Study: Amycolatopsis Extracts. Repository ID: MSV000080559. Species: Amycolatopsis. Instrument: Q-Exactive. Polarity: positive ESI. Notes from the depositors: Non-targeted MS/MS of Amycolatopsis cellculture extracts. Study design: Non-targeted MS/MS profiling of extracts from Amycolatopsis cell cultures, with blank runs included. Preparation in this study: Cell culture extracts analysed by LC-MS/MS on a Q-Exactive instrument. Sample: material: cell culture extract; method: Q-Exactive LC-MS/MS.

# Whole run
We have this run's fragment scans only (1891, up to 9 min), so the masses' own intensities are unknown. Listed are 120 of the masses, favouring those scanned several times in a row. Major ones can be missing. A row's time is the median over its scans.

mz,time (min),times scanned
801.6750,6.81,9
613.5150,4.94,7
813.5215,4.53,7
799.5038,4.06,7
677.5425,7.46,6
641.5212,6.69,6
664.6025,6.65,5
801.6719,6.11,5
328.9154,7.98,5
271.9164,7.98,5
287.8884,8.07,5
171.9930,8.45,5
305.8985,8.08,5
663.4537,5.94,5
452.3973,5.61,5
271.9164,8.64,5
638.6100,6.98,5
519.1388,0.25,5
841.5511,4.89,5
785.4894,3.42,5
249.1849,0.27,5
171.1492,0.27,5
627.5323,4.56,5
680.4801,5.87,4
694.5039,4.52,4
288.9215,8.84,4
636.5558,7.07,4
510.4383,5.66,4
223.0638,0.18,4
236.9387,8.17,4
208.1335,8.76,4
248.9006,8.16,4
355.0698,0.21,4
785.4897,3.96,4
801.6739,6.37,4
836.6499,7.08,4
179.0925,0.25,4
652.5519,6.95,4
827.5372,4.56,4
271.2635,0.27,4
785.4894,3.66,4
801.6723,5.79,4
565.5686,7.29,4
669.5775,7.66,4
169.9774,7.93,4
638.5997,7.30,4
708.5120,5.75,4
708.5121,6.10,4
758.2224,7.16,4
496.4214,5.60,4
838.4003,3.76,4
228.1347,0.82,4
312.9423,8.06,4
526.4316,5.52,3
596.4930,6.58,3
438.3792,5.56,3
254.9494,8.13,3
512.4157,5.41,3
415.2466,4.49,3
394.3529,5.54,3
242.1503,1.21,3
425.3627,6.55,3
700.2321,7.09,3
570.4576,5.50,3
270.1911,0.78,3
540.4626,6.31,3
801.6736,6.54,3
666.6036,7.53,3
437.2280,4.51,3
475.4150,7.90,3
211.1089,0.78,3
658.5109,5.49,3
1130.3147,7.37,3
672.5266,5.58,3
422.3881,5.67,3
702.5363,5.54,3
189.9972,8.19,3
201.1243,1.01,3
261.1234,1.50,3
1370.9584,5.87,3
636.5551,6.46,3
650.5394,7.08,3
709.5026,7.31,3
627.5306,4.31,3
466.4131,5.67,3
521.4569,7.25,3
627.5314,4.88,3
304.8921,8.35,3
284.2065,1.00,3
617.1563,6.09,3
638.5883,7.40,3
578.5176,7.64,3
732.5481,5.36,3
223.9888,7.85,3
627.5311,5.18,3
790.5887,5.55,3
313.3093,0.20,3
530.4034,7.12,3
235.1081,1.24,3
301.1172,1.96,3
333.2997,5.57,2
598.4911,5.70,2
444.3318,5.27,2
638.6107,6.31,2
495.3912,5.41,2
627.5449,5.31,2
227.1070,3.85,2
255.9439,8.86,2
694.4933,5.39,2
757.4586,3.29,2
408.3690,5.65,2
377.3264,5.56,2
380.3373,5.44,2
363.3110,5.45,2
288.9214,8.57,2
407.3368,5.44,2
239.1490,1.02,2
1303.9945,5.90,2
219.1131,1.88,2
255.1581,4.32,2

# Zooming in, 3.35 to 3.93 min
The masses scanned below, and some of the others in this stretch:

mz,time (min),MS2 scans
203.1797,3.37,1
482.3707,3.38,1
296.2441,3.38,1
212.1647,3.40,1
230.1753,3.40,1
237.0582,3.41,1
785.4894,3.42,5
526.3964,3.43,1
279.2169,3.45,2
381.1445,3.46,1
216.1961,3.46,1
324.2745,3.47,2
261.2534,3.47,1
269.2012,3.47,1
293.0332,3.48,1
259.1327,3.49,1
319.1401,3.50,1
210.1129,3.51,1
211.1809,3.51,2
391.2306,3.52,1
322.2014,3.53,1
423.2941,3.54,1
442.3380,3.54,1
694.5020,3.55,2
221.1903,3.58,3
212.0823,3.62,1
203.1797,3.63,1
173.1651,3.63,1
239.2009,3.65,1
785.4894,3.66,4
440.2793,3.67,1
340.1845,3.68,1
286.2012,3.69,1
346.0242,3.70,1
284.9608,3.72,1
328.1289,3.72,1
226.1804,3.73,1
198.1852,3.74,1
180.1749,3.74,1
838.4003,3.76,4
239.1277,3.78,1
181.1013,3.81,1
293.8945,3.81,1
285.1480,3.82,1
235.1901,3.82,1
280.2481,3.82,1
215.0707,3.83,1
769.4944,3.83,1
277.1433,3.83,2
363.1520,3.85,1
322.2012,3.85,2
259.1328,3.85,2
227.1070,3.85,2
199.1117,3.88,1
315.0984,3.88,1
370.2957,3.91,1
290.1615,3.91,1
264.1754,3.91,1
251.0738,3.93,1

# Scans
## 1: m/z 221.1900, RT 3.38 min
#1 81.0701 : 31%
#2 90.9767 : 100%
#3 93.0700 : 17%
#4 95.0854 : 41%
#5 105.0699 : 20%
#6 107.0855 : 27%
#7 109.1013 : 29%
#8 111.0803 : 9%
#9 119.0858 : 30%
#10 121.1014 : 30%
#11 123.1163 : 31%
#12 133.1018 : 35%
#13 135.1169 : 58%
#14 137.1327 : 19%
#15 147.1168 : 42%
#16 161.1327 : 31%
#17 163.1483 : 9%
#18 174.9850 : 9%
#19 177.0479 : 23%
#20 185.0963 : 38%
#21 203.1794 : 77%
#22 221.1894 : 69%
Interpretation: Ion C15H25O+, likely [M+H]+ of C15H24O; structure open. Estimated probability 0.85.
Possible structures for C15H24O [M+H]+ (probability): b-Caryophyllene oxide, C=C1CCC2OC2(C)CCC2C1CC2(C)C 0.17; .alpha.-Cedr-8(15)ene-9-ol, C=C1C(O)CC23CC1C(C)(C)C2CCC3C 0.06; Vetiverol, CC1=CC(O)CC(C)C2CC(=C(C)C)CC12 0.05; something else 0.72

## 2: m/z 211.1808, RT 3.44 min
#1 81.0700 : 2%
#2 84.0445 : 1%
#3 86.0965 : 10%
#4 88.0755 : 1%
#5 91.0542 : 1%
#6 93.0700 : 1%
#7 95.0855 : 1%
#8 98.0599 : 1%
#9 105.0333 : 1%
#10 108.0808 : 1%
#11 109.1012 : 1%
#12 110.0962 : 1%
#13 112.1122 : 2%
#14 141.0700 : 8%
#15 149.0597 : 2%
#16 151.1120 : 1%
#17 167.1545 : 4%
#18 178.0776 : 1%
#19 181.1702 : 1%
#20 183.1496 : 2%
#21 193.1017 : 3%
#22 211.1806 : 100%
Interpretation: Tentative composition C12H23N2O+. Estimated probability 0.70.

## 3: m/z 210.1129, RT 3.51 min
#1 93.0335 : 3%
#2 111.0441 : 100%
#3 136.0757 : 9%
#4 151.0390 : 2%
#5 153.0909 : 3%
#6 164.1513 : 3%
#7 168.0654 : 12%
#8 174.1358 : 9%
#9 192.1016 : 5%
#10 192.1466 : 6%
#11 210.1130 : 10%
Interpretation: [M+H]+ of C11H15NO3, probably Propoxur, CNC(=O)Oc1ccccc1OC(C)C. Estimated probability 0.80. Likely class: Benzene and substituted derivatives.
Possible structures for C11H15NO3 [M+H]+ (probability): Propoxur, CNC(=O)Oc1ccccc1OC(C)C 0.80; something else 0.20

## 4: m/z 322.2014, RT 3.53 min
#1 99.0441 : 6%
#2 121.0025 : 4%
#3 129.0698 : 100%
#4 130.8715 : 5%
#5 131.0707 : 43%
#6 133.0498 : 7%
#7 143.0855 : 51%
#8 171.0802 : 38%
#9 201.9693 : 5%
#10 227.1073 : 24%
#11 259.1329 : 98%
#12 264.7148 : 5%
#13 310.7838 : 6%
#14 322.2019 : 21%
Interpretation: Ion C18H28NO4+, likely [M+NH4]+ of C18H24O4; structure open. Estimated probability 0.70.

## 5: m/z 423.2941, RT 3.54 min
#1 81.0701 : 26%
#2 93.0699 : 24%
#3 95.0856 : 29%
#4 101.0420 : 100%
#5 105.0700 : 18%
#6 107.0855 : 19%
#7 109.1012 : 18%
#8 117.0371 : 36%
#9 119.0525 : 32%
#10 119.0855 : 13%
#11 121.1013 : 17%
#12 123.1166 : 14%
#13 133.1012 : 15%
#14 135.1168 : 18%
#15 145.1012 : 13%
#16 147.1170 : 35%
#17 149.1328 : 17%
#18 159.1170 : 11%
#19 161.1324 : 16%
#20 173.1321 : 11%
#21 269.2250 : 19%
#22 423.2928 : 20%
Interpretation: Ranked ion formulas (unconfirmed): C25H43O3S+ 0.09. Low-mass fragments fit 147.1170 C11H15+, 107.0855 C8H11+, 95.0856 C7H11+, 93.0699 C7H9+, 81.0701 C6H9+.

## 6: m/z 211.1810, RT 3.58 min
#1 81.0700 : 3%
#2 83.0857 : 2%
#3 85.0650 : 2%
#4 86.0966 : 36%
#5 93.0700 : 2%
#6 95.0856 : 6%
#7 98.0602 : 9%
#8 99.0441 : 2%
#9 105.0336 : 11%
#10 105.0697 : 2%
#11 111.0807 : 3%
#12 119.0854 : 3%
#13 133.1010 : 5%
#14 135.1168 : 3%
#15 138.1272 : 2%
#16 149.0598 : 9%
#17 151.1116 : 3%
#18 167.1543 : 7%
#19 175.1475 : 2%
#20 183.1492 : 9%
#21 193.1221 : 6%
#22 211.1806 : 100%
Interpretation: Tentative composition C12H23N2O+. Estimated probability 0.61.

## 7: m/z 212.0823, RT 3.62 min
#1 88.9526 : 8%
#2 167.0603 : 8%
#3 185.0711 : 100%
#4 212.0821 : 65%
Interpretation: Ion C12H10N3O+, likely [M+H]+ of C12H9N3O; structure open. Estimated probability 1.00.
Possible structures for C12H9N3O [M+H]+ (probability): 9H-pyrido[3,4-b]indole-3-carboxamide, NC(=O)c1cc2c(cn1)[nH]c1ccccc12 0.18; 9H-Pyrido[3,4-b]indole-1-carboxamide, NC(=O)c1nccc2c1[nH]c1ccccc12 0.17; something else 0.65

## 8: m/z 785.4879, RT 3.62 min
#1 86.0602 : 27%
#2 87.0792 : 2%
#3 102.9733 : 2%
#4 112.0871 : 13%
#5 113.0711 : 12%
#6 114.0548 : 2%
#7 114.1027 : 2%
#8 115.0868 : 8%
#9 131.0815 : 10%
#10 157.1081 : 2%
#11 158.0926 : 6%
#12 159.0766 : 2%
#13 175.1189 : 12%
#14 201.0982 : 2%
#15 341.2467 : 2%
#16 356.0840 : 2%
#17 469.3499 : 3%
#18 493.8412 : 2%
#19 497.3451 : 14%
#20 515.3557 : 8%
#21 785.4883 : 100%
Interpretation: Tentative composition C35H65N10O10+. Estimated probability 0.58.

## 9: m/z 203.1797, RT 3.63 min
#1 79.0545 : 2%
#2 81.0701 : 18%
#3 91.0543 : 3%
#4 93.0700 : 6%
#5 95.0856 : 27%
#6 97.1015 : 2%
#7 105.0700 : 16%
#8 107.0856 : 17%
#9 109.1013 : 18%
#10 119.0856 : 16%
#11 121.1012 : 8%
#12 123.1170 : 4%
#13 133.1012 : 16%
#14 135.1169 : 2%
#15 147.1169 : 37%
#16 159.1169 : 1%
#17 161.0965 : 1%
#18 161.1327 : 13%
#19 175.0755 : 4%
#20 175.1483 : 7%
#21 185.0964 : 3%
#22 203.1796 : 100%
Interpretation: This mass peaks at the same time as that of scan 1, and the two masses fit one molecule, C15H24O, as [M+H]+ there and [M+H-H2O]+ here. The ion is then C15H23+.

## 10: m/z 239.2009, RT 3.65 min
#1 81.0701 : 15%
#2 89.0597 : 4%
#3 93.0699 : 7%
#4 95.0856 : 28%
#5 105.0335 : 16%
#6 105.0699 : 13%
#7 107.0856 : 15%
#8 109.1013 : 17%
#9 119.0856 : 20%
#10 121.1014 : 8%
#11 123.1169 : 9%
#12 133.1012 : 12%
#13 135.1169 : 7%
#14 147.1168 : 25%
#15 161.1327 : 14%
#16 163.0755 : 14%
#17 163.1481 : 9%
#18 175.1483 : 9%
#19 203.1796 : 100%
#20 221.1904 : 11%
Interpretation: Ion C15H27O2+, likely [M+H]+ of C15H26O2; structure open. Estimated probability 0.98.

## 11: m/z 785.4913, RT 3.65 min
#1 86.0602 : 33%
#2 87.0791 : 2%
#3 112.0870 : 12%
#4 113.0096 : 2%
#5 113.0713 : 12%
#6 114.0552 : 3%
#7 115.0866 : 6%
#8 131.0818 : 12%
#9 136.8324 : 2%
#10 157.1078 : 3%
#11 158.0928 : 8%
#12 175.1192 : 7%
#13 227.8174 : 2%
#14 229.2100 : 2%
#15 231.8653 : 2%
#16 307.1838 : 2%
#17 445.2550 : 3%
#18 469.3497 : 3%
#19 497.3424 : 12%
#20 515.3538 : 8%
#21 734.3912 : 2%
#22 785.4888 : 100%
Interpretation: Tentative composition C35H65N10O10+. Estimated probability 0.58.

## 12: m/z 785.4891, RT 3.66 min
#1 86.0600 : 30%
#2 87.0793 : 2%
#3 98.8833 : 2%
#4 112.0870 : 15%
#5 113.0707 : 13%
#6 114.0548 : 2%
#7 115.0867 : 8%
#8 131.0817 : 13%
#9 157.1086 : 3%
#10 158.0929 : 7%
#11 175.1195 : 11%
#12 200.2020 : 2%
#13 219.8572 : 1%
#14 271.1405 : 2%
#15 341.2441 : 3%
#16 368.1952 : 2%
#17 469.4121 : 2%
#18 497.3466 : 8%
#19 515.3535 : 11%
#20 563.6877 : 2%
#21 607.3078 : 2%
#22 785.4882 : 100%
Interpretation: Tentative composition C35H65N10O10+. Estimated probability 0.58.

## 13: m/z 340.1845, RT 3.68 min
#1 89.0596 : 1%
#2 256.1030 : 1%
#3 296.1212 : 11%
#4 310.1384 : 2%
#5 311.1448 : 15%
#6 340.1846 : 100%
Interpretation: Ion formula C20H26N3S+; adduct and structure open. Estimated probability 0.93.
Possible structures for C20H26N3S [M]+ (probability): [7-(diethylamino)phenothiazin-3-ylidene]-diethylazanium, CCN(CC)c1ccc2nc3ccc(=[N+](CC)CC)cc-3sc2c1 0.26; something else 0.74

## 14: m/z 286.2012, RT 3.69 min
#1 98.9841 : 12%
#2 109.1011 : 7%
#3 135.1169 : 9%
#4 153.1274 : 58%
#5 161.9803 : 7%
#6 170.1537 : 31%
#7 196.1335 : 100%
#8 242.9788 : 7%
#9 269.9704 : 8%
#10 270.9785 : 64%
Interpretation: Tentative composition C15H28NO4+. Estimated probability 0.74.

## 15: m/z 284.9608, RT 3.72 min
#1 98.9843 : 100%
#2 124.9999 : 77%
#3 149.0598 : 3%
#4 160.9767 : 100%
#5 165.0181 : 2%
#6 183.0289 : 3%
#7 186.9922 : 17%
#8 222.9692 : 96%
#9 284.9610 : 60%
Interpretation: C6H12Cl3O4P, seen as [M+H]+. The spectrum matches Tris(2-chloroethyl) phosphate, O=P(OCCCl)(OCCCl)OCCCl (MSI level 2).

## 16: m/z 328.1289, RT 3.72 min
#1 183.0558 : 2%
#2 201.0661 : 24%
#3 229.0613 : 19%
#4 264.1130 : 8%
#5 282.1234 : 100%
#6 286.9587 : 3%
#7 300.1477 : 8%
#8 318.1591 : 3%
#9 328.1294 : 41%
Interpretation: Ion C17H18N3O4+, likely [M+H]+ of C17H17N3O4; structure open. Estimated probability 0.80.

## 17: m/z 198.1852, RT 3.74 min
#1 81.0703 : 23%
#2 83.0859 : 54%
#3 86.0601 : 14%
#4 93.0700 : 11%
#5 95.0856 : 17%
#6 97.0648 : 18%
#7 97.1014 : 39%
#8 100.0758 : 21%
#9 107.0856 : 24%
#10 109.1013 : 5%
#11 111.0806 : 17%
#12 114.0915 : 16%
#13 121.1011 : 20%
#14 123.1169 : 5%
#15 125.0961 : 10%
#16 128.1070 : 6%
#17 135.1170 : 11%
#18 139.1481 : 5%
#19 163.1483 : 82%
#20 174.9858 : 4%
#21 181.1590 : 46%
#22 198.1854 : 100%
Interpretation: Ion formula C12H24NO+; adduct and structure open. Estimated probability 1.00.

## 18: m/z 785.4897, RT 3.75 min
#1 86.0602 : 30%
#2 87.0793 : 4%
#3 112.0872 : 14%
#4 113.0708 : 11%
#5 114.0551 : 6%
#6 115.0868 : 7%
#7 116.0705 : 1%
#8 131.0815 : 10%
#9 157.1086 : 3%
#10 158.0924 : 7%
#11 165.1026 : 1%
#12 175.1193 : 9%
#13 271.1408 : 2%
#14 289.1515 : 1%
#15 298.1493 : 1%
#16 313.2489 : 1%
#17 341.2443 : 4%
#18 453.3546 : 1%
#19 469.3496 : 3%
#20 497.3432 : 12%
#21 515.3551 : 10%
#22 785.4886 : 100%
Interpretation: Tentative composition C35H65N10O10+. Estimated probability 0.58.

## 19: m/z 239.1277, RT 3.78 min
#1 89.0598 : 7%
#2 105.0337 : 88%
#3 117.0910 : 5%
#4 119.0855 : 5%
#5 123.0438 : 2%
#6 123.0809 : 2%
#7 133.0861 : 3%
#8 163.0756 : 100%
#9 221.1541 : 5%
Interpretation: Ion C13H19O4+, likely [M+H]+ of C13H18O4; structure open. Estimated probability 0.97. Likely class: Benzene and substituted derivatives.

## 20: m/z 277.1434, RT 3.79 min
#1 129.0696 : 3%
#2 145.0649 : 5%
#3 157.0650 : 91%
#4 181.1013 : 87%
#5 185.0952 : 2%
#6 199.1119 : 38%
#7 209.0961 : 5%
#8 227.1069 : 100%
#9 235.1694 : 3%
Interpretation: Ion formula C16H21O4+; adduct and structure open. Estimated probability 0.99.

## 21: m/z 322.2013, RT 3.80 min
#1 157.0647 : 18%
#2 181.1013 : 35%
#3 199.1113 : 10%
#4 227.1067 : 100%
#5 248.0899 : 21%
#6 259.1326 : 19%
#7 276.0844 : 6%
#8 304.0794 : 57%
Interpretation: Ion C18H28NO4+, likely [M+NH4]+ of C18H24O4; structure open. Estimated probability 0.88.

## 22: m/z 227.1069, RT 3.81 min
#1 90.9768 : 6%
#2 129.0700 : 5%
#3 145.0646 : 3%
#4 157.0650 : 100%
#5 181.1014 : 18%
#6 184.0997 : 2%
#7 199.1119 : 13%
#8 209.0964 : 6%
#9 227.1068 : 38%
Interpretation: Ion formula C15H15O2+; adduct and structure open. Estimated probability 1.00.

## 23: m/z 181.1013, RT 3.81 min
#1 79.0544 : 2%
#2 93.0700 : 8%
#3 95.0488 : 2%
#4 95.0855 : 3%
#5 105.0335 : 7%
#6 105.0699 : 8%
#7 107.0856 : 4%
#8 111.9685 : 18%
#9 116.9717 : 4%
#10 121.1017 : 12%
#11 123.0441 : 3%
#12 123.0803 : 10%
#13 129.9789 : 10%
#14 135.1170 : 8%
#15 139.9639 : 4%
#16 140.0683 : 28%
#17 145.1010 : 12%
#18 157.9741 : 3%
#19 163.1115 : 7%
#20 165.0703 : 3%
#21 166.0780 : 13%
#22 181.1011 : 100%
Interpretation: Tentative composition C14H13+. Possibly formed in the source.

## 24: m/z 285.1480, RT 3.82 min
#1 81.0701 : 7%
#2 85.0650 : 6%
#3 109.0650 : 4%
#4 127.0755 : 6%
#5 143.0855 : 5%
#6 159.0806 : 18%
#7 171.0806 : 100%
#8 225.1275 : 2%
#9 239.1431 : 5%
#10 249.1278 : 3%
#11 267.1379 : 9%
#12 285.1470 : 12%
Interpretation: Ion formula C18H21O3+; adduct and structure open. Estimated probability 1.00.

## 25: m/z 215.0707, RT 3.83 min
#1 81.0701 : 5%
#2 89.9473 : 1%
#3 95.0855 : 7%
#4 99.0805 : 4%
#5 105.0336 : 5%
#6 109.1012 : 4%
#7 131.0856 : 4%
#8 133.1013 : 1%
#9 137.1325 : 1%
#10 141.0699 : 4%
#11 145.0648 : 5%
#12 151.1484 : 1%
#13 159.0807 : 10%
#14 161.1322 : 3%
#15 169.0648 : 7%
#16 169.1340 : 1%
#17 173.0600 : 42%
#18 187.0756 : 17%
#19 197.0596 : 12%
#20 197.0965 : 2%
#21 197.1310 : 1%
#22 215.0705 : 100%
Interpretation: Ion formula C13H11O3+; adduct and structure open. Estimated probability 1.00.

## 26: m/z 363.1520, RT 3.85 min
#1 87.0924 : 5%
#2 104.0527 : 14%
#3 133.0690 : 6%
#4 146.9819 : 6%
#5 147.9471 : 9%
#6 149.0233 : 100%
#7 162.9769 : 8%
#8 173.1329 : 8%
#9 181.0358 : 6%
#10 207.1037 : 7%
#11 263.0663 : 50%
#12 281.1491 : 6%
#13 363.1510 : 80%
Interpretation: Low-mass fragments fit 173.1329 C13H17+, 87.0924 C4H11N2+.

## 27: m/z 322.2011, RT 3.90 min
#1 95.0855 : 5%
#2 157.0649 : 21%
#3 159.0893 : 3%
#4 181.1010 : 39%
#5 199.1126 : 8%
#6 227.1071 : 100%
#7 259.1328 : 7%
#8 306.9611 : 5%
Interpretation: Ion C18H28NO4+, likely [M+NH4]+ of C18H24O4; structure open. Estimated probability 0.89.

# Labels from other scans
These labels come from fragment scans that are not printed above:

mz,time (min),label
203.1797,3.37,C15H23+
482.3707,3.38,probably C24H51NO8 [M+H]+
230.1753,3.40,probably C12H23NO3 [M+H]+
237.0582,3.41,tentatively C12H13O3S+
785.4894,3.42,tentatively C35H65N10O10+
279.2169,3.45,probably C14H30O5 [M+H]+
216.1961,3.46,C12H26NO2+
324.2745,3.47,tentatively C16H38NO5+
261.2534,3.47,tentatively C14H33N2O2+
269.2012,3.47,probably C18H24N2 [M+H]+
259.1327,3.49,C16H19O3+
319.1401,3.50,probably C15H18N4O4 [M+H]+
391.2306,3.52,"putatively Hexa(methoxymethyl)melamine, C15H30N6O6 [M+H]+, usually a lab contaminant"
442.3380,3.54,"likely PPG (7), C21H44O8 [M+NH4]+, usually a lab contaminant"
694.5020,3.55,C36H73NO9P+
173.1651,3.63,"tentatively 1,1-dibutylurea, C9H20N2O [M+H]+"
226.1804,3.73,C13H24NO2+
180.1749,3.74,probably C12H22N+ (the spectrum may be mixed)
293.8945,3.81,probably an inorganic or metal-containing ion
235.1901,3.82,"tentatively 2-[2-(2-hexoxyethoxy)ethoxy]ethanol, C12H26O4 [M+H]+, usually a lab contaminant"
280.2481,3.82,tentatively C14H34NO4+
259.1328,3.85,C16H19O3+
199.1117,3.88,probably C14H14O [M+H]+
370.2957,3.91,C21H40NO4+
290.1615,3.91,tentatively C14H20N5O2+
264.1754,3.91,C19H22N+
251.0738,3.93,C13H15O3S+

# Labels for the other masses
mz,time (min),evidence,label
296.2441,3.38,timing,probably [M+NH4]+ of the molecule that gives 279.2169 (C14H30O5)
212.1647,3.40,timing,probably [M+H-H2O]+ of the molecule that gives 230.1753 (C12H23NO3)
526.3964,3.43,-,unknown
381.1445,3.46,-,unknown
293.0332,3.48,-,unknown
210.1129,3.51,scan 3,"likely Propoxur, C11H15NO3 [M+H]+"
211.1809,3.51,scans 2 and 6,tentatively C12H23N2O+
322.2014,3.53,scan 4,probably C18H24O4 [M+NH4]+
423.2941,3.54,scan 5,unknown
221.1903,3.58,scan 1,probably C15H24O [M+H]+
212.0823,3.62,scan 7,probably C12H9N3O [M+H]+
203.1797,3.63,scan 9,C15H23+
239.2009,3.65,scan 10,probably C15H26O2 [M+H]+
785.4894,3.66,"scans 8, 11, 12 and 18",tentatively C35H65N10O10+
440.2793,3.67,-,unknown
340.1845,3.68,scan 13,C20H26N3S+
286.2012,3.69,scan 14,tentatively C15H28NO4+
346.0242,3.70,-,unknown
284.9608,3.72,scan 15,"putatively Tris(2-chloroethyl) phosphate, C6H12Cl3O4P [M+H]+, usually a lab contaminant"
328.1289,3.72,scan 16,probably C17H17N3O4 [M+H]+
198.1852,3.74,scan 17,C12H24NO+
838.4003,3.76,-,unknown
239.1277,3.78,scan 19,probably C13H18O4 [M+H]+
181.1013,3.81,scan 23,tentatively C14H13+
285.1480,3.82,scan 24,C18H21O3+
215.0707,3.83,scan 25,C13H11O3+
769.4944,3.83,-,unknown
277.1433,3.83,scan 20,C16H21O4+
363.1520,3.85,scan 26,unknown
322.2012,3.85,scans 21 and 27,probably C18H24O4 [M+NH4]+
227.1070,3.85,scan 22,C15H15O2+
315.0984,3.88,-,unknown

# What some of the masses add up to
- At 3.40 min, 2 masses probably come from one molecule, C12H23NO3: 230.1753 [M+H]+ and 212.1647 [M+H-H2O]+.
- At 3.45 min, 2 masses probably come from one molecule, C14H30O5: 279.2169 [M+H]+ and 296.2441 [M+NH4]+.